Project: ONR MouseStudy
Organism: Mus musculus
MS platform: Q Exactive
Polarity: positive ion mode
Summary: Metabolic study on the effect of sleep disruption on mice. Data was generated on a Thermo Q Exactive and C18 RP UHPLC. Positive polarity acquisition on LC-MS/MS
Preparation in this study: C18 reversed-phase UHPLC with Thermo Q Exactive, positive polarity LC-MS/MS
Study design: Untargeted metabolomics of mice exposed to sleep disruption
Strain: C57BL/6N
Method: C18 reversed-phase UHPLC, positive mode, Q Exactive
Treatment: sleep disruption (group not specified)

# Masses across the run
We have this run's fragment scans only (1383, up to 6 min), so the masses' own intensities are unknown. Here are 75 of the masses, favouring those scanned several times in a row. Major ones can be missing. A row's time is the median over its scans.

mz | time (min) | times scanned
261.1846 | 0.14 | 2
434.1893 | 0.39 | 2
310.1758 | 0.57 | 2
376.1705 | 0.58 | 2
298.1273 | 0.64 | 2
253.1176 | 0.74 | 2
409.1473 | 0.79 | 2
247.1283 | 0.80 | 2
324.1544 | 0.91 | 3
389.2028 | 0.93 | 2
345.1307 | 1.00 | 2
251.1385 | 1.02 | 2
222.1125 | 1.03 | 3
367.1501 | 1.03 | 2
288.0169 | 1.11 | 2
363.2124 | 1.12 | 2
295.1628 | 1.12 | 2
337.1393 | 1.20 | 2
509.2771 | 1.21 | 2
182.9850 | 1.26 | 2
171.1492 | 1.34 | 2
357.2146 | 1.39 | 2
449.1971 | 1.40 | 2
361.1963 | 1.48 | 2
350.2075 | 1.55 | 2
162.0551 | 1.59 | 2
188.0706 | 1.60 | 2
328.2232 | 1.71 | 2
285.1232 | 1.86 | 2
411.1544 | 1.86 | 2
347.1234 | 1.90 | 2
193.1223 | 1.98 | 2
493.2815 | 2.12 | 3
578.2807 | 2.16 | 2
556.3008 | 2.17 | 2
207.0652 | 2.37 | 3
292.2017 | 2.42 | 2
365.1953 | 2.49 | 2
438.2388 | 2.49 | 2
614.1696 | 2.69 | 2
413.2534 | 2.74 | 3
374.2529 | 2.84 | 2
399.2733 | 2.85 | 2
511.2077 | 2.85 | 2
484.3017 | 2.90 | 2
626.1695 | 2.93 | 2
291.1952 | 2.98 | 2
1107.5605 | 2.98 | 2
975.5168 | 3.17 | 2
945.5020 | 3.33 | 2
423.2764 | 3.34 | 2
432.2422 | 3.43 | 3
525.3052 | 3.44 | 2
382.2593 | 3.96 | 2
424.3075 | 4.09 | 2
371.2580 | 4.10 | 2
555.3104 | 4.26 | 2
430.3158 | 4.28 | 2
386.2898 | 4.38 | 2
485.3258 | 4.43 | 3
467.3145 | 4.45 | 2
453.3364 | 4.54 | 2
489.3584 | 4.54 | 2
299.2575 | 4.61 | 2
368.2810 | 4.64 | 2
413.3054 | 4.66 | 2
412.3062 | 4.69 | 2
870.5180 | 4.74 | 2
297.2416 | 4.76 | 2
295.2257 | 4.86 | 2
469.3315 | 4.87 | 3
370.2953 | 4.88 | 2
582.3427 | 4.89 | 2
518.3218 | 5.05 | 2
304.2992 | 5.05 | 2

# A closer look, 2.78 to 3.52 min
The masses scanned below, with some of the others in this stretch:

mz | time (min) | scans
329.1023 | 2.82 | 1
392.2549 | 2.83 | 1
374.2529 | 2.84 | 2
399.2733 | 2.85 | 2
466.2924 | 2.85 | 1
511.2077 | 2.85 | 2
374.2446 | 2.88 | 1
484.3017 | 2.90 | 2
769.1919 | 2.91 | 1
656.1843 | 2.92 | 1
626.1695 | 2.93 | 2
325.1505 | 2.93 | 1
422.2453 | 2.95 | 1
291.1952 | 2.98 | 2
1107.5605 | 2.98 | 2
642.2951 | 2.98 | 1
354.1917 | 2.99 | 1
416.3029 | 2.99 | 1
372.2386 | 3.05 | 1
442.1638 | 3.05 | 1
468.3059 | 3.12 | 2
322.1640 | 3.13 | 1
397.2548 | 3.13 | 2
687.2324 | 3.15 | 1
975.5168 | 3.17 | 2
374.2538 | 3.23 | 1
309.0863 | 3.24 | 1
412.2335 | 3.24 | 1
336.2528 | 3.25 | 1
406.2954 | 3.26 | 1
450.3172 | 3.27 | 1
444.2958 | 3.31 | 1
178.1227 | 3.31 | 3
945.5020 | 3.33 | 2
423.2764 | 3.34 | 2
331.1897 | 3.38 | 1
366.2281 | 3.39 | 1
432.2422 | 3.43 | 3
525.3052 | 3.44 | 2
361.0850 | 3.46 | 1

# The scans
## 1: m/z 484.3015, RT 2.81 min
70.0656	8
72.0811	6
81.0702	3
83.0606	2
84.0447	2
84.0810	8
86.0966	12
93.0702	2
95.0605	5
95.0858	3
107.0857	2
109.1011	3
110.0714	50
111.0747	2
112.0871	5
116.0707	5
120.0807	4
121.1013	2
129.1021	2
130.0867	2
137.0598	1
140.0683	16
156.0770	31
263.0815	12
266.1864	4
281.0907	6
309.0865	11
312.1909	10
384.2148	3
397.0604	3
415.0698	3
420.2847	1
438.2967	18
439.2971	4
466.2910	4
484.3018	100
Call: Likely formula C24H41N3O7 ([M+H]+, ion C24H42N3O7+). Estimated probability 0.75. Likely class: Carboxylic acids and derivatives. A better scan would help confirm this.
Assigned peaks:
  70.0656 = C4H8N+
  72.0811 = C4H10N+
  81.0702 = C6H9+
  84.0810 = C5H10N+
  86.0966 = C5H12N+
  95.0605 = C5H7N2+
  95.0858 = C7H11+
  109.1011 = C8H13+
  110.0714 = C5H8N3+
  112.0871 = C5H10N3+
  116.0707 = C5H10NO2+
  120.0807 = C8H10N+
  156.0770 = C6H10N3O2+
  263.0815 = C16H11N2O2+
  266.1864 = C14H24N3O2+
  281.0907 = C13H15NO6+•
  312.1909 = C15H26N3O4+
  438.2967 = C23H40N3O5+ (loss of CH2O2)
  466.2910 = C24H40N3O6+ (loss of H2O)
  484.3018 = precursor

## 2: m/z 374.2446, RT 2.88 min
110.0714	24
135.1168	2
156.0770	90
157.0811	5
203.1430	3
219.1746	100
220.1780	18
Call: Likely formula C21H31N3O3 ([M+H]+, ion C21H32N3O3+). Estimated probability 0.98. Likely class: Carboxylic acids and derivatives.
Possible structures for C21H31N3O3 [M+H]+ (probability):
  CC(C)(C)c1cc(CNC(Cc2cnc[nH]2)C(=O)O)cc(C(C)(C)C)c1O (in silico) (20%)
  none of these (80%)
Assigned peaks:
  110.0714 = C5H8N3+
  156.0770 = C6H10N3O2+
  219.1746 = C15H23O+

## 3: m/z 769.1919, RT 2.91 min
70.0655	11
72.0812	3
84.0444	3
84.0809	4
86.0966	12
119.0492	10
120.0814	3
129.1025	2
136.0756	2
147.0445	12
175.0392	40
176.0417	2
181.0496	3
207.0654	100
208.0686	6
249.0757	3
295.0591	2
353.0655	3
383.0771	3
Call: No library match. No confident formula. Fragments with one fitting formula: 86.0966 C5H12N+, 70.0655 C4H8N+.

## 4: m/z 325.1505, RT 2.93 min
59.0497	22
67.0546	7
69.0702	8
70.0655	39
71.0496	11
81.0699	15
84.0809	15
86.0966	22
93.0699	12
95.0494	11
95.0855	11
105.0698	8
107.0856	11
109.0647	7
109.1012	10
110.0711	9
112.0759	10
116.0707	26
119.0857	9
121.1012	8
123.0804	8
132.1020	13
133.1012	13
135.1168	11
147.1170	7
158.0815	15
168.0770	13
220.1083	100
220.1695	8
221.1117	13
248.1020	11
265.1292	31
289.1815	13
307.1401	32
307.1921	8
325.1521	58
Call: Likely formula C14H20N4O5 ([M+H]+, ion C14H21N4O5+). Estimated probability 0.94. Likely class: Carboxylic acids and derivatives.
Possible structures for C14H20N4O5 [M+H]+ (probability):
  CC(=O)NC(CCCNc1nc(C)c(C(=O)O)c(C)n1)C(=O)O (in silico) (10%)
  none of these (90%)
Assigned peaks:
  59.0497 = C3H7O+
  67.0546 = C5H7+
  69.0702 = C5H9+
  70.0655 = C4H8N+
  71.0496 = C4H7O+
  81.0699 = C6H9+
  84.0809 = C5H10N+
  86.0966 = C5H12N+
  93.0699 = C7H9+
  95.0494 = C6H7O+
  95.0855 = C7H11+
  105.0698 = C8H9+
  107.0856 = C8H11+
  109.0647 = C7H9O+
  109.1012 = C8H13+
  110.0711 = C5H8N3+
  112.0759 = C6H10NO+
  116.0707 = C5H10NO2+
  119.0857 = C9H11+
  121.1012 = C9H13+
  123.0804 = C8H11O+
  132.1020 = C6H14NO2+
  133.1012 = C10H13+
  135.1168 = C10H15+
  147.1170 = C11H15+
  158.0815 = C7H12NO3+
  168.0770 = C7H10N3O2+
  220.1083 = C11H14N3O2+
  248.1020 = C12H14N3O3+ (loss of C2H7NO2)
  265.1292 = C12H17N4O3+ (loss of C2H4O2)
  307.1401 = C14H19N4O4+ (loss of H2O)
  325.1521 = precursor

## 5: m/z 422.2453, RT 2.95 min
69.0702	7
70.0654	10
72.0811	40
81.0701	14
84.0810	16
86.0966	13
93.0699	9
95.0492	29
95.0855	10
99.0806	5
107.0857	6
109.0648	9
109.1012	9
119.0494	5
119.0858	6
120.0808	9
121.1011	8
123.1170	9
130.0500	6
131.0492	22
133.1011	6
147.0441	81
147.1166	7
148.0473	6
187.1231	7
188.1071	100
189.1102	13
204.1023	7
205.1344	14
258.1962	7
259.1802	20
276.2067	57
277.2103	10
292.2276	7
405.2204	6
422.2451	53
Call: Likely formula C25H31N3O3 ([M+H]+, ion C25H32N3O3+). Estimated probability 0.97.
Assigned peaks:
  69.0702 = C5H9+
  70.0654 = C4H8N+
  72.0811 = C4H10N+
  81.0701 = C6H9+
  84.0810 = C5H10N+
  86.0966 = C5H12N+
  93.0699 = C7H9+
  95.0492 = C6H7O+
  95.0855 = C7H11+
  99.0806 = C6H11O+
  107.0857 = C8H11+
  109.0648 = C7H9O+
  109.1012 = C8H13+
  119.0494 = C8H7O+
  119.0858 = C9H11+
  120.0808 = C8H10N+
  121.1011 = C9H13+
  123.1170 = C9H15+
  130.0500 = C5H8NO3+
  131.0492 = C9H7O+
  133.1011 = C10H13+
  147.0441 = C9H7O2+
  147.1166 = C11H15+
  187.1231 = C12H15N2+
  188.1071 = C12H14NO+
  204.1023 = C12H14NO2+
  205.1344 = C12H17N2O+
  258.1962 = C16H24N3+
  259.1802 = C16H23N2O+
  276.2067 = C16H26N3O+
  422.2451 = precursor

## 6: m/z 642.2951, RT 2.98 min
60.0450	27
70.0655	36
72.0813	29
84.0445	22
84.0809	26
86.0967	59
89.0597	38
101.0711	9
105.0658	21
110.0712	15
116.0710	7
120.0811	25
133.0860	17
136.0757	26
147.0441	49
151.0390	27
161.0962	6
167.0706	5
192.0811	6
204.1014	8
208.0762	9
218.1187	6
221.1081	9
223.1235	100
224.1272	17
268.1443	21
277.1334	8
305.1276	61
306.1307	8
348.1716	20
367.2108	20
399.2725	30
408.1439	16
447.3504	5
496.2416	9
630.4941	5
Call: Likely formula C35H39N5O7 ([M+H]+, ion C35H40N5O7+). Estimated probability 0.89.
Assigned peaks:
  60.0450 = C2H6NO+
  70.0655 = C4H8N+
  72.0813 = C4H10N+
  84.0445 = C4H6NO+
  84.0809 = C5H10N+
  86.0967 = C5H12N+
  101.0711 = C4H9N2O+
  105.0658 = C3H9N2O2+
  110.0712 = C5H8N3+
  116.0710 = C5H10NO2+
  120.0811 = C8H10N+
  136.0757 = C8H10NO+
  147.0441 = C9H7O2+
  151.0390 = C8H7O3+
  161.0962 = C11H13O+
  167.0706 = C9H11O3+
  192.0811 = C14H10N+
  204.1014 = C12H14NO2+
  208.0762 = C14H10NO+
  218.1187 = C13H16NO2+
  221.1081 = C15H13N2+
  223.1235 = C15H15N2+
  268.1443 = C16H18N3O+
  277.1334 = C18H17N2O+
  305.1276 = C19H17N2O2+
  348.1716 = C21H22N3O2+
  367.2108 = C20H31O6+

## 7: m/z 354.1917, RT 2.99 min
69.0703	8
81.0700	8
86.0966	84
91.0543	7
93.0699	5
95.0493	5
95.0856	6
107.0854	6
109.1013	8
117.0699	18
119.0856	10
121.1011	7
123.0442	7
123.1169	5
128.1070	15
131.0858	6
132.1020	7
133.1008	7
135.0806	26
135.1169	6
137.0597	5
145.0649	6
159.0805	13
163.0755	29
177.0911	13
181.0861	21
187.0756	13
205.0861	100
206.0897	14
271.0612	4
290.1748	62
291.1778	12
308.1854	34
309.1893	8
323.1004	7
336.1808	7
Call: Likely formula C18H27NO6 ([M+H]+, ion C18H28NO6+). Estimated probability 0.95. Likely class: Carboxylic acids and derivatives.
Possible structures for C18H27NO6 [M+H]+ (probability):
  CCC(C)C(NC(=O)CC1CCC(=O)C1CC=CCC(=O)O)C(=O)O (48%)
  none of these (52%)
Assigned peaks:
  69.0703 = C5H9+
  81.0700 = C6H9+
  86.0966 = C5H12N+
  91.0543 = C7H7+
  93.0699 = C7H9+
  95.0493 = C6H7O+
  95.0856 = C7H11+
  107.0854 = C8H11+
  109.1013 = C8H13+
  117.0699 = C9H9+
  119.0856 = C9H11+
  121.1011 = C9H13+
  123.0442 = C7H7O2+
  123.1169 = C9H15+
  128.1070 = C7H14NO+
  131.0858 = C10H11+
  132.1020 = C6H14NO2+
  133.1008 = C10H13+
  135.0806 = C9H11O+
  135.1169 = C10H15+
  137.0597 = C8H9O2+
  145.0649 = C10H9O+
  159.0805 = C11H11O+
  163.0755 = C10H11O2+
  177.0911 = C11H13O2+
  181.0861 = C10H13O3+
  187.0756 = C12H11O2+
  205.0861 = C12H13O3+
  290.1748 = C17H24NO3+ (loss of CH2O2 + H2O)
  308.1854 = C17H26NO4+ (loss of CH2O2)
  336.1808 = C18H26NO5+ (loss of H2O)

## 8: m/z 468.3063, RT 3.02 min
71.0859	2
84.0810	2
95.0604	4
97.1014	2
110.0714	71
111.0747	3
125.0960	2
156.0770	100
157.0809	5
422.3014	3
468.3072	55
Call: Composition C24H42N3O6+; not identified further. Estimated probability 1.00. Likely class: Carboxylic acids and derivatives.
Assigned peaks:
  95.0604 = C5H7N2+
  110.0714 = C5H8N3+
  156.0770 = C6H10N3O2+
  468.3072 = precursor

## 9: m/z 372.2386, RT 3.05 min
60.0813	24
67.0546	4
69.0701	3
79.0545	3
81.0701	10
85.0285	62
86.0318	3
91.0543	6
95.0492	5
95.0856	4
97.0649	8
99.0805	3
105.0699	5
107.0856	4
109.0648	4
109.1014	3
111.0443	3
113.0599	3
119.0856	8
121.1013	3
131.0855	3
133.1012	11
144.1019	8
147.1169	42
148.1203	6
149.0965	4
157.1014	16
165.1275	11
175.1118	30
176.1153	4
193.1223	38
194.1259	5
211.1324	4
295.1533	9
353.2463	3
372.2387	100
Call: CAR 12:2;O2, C19H33NO6, [M+H]+; acylcarnitine by its class-specific fragments.
Assigned peaks:
  60.0813 = C3H10N+
  67.0546 = C5H7+
  69.0701 = C5H9+
  79.0545 = C6H7+
  81.0701 = C6H9+
  85.0285 = C4H5O2+
  91.0543 = C7H7+
  95.0492 = C6H7O+
  95.0856 = C7H11+
  97.0649 = C6H9O+
  99.0805 = C6H11O+
  105.0699 = C8H9+
  107.0856 = C8H11+
  109.0648 = C7H9O+
  109.1014 = C8H13+
  111.0443 = C6H7O2+
  113.0599 = C6H9O2+
  119.0856 = C9H11+
  121.1013 = C9H13+
  131.0855 = C10H11+
  133.1012 = C10H13+
  144.1019 = C7H14NO2+
  147.1169 = C11H15+
  149.0965 = C10H13O+
  157.1014 = C12H13+
  165.1275 = C11H17O+
  175.1118 = C12H15O+
  193.1223 = C12H17O2+
  211.1324 = C12H19O3+
  295.1533 = C16H23O5+
  372.2387 = precursor

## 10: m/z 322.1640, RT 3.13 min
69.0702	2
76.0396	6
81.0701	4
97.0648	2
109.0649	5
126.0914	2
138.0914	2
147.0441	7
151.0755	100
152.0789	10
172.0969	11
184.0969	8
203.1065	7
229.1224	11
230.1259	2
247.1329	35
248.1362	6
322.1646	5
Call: Likely formula C17H23NO5 ([M+H]+, ion C17H24NO5+). Estimated probability 0.97.
Possible structures for C17H23NO5 [M+H]+ (probability):
  Cc1c(O)cc2c(c1C)OC(C)(CCC(=O)NCC(=O)O)CC2 (in silico) (22%)
  none of these (78%)
Assigned peaks:
  76.0396 = C2H6NO2+
  109.0649 = C7H9O+
  147.0441 = C9H7O2+
  151.0755 = C9H11O2+
  172.0969 = C8H14NO3+
  184.0969 = C9H14NO3+
  203.1065 = C13H15O2+
  229.1224 = C15H17O2+ (loss of C2H7NO3)
  247.1329 = C15H19O3+ (loss of C2H5NO2)
  322.1646 = precursor

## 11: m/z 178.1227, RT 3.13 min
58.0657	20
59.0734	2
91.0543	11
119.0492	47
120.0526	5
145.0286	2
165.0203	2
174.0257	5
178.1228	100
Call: Composition C11H16NO+; not identified further. Estimated probability 1.00. Likely class: Benzene and substituted derivatives.
Possible structures for C11H16NO [M]+ (probability):
  (3-formylphenyl)methyl-trimethylazanium, C[N+](C)(C)Cc1cccc(C=O)c1 (34%)
  (2-formylphenyl)methyl-trimethylazanium, C[N+](C)(C)Cc1ccccc1C=O (27%)
  trimethyl(phenacyl)azanium, C[N+](C)(C)CC(=O)c1ccccc1 (16%)
  (4-formylphenyl)methyl-trimethylazanium, C[N+](C)(C)Cc1ccc(C=O)cc1 (4%)
  none of these (19%)
Assigned peaks:
  58.0657 = C3H8N+
  91.0543 = C7H7+ (loss of C4H9NO)
  119.0492 = C8H7O+ (loss of C3H9N)
  178.1228 = precursor

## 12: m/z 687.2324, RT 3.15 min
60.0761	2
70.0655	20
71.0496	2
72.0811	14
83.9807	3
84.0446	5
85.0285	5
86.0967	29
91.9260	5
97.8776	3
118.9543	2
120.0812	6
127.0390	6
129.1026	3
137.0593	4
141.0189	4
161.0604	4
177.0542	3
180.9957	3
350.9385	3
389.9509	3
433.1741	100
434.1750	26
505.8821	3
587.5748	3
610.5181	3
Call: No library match. Tentative formulas, best first: C38H36N2NaO9+ 0.28. Fragments with one fitting formula: 127.0390 C6H7O3+, 120.0812 C8H10N+, 86.0967 C5H12N+, 85.0285 C4H5O2+, 84.0446 C4H6NO+, 72.0811 C4H10N+, 70.0655 C4H8N+. Possible markers: 86.0967 (leucine or isoleucine immonium), 70.0655 (proline immonium).

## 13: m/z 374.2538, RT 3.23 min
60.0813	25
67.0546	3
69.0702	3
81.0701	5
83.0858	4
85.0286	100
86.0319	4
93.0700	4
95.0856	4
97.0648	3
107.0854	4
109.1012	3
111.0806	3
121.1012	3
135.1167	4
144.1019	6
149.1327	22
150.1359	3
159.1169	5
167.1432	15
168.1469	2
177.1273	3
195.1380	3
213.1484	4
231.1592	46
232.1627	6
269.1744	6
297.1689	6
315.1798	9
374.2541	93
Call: [M+H]+ of CAR 12:1;O2, C19H35NO6 (rule-based lipid annotation).
Assigned peaks:
  60.0813 = C3H10N+
  81.0701 = C6H9+
  85.0286 = C4H5O2+
  93.0700 = C7H9+
  95.0856 = C7H11+
  144.1019 = C7H14NO2+
  149.1327 = C11H17+
  159.1169 = C12H15+
  167.1432 = C11H19O+
  213.1484 = C12H21O3+
  231.1592 = C12H23O4+
  269.1744 = C15H25O4+
  297.1689 = C16H25O5+
  315.1798 = C16H27O6+ (loss of C3H9N)
  374.2541 = precursor

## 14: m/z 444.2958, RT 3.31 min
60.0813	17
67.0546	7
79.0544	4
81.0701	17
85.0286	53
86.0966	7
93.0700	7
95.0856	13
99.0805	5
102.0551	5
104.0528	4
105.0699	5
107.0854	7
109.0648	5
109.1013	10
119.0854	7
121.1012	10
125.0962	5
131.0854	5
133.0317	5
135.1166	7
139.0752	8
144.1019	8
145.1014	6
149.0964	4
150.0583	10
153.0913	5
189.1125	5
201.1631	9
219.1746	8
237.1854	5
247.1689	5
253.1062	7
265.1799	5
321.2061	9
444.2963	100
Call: Likely formula C23H41NO7 ([M+H]+, ion C23H42NO7+). Estimated probability 0.78. Likely class: Fatty Acyls.
Assigned peaks:
  60.0813 = C3H10N+
  67.0546 = C5H7+
  79.0544 = C6H7+
  81.0701 = C6H9+
  85.0286 = C4H5O2+
  86.0966 = C5H12N+
  93.0700 = C7H9+
  95.0856 = C7H11+
  99.0805 = C6H11O+
  102.0551 = C4H8NO2+
  105.0699 = C8H9+
  107.0854 = C8H11+
  109.0648 = C7H9O+
  109.1013 = C8H13+
  119.0854 = C9H11+
  121.1012 = C9H13+
  125.0962 = C8H13O+
  131.0854 = C10H11+
  135.1166 = C10H15+
  139.0752 = C8H11O2+
  144.1019 = C7H14NO2+
  145.1014 = C11H13+
  149.0964 = C10H13O+
  153.0913 = C9H13O2+
  189.1125 = C9H17O4+
  201.1631 = C15H21+
  219.1746 = C15H23O+
  237.1854 = C15H25O2+
  265.1799 = C16H25O3+
  444.2963 = precursor

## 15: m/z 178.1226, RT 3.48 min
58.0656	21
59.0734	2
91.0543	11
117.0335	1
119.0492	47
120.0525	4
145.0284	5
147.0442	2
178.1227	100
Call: Composition C11H16NO+; not identified further. Estimated probability 1.00. Likely class: Benzene and substituted derivatives.
Possible structures for C11H16NO [M]+ (probability):
  (3-formylphenyl)methyl-trimethylazanium, C[N+](C)(C)Cc1cccc(C=O)c1 (34%)
  (2-formylphenyl)methyl-trimethylazanium, C[N+](C)(C)Cc1ccccc1C=O (27%)
  trimethyl(phenacyl)azanium, C[N+](C)(C)CC(=O)c1ccccc1 (16%)
  (4-formylphenyl)methyl-trimethylazanium, C[N+](C)(C)Cc1ccc(C=O)cc1 (4%)
  none of these (19%)
Assigned peaks:
  58.0656 = C3H8N+
  91.0543 = C7H7+ (loss of C4H9NO)
  119.0492 = C8H7O+ (loss of C3H9N)
  178.1227 = precursor

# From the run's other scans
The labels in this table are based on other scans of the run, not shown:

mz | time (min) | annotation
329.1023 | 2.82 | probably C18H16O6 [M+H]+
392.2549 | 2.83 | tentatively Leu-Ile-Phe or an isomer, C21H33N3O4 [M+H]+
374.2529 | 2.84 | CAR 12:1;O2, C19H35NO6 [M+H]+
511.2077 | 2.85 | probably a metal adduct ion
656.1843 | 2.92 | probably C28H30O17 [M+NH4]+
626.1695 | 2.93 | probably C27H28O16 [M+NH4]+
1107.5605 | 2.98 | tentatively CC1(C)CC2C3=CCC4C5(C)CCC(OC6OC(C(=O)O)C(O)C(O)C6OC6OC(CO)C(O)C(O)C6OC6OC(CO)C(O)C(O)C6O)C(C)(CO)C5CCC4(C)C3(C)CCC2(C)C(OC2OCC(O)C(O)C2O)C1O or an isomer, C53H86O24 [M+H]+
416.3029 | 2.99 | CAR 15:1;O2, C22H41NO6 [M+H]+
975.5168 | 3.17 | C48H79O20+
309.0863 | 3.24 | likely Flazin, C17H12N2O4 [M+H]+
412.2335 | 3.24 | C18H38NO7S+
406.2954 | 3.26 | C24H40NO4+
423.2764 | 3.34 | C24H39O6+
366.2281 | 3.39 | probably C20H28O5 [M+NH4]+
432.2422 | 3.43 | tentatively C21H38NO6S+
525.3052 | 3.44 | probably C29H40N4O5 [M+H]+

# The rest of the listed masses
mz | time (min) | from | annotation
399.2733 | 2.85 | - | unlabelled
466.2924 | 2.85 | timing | probably [M+H-H2O]+ of the molecule that gives 484.3017 (C24H41N3O7)
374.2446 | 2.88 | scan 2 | probably C21H31N3O3 [M+H]+
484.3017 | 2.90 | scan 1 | probably C24H41N3O7 [M+H]+
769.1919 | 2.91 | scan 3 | unlabelled
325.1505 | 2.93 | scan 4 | probably C14H20N4O5 [M+H]+
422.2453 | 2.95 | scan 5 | probably C25H31N3O3 [M+H]+
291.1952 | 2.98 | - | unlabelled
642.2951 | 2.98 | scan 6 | probably C35H39N5O7 [M+H]+
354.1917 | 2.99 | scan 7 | probably C18H27NO6 [M+H]+
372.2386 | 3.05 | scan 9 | CAR 12:2;O2, C19H33NO6 [M+H]+
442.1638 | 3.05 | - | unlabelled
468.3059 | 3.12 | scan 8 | C24H42N3O6+
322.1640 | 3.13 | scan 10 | probably C17H23NO5 [M+H]+
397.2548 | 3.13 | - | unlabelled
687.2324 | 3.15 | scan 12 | unlabelled
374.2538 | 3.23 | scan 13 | CAR 12:1;O2, C19H35NO6 [M+H]+
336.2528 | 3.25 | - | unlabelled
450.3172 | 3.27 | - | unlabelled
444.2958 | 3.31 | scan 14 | probably C23H41NO7 [M+H]+
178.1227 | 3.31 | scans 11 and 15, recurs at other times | C11H16NO+ (perhaps background, or a peak's tail)
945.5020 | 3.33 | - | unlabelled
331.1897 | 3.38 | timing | probably [M+H-H2O]+ of the molecule that gives 366.2281 (C20H28O5)
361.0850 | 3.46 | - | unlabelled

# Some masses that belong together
- At 2.90 min, 2 masses probably come from one molecule, C24H41N3O7: 484.3017 [M+H]+ and 466.2924 [M+H-H2O]+.
- At 3.39 min, 2 masses probably come from one molecule, C20H28O5: 366.2281 [M+NH4]+ and 331.1897 [M+H-H2O]+.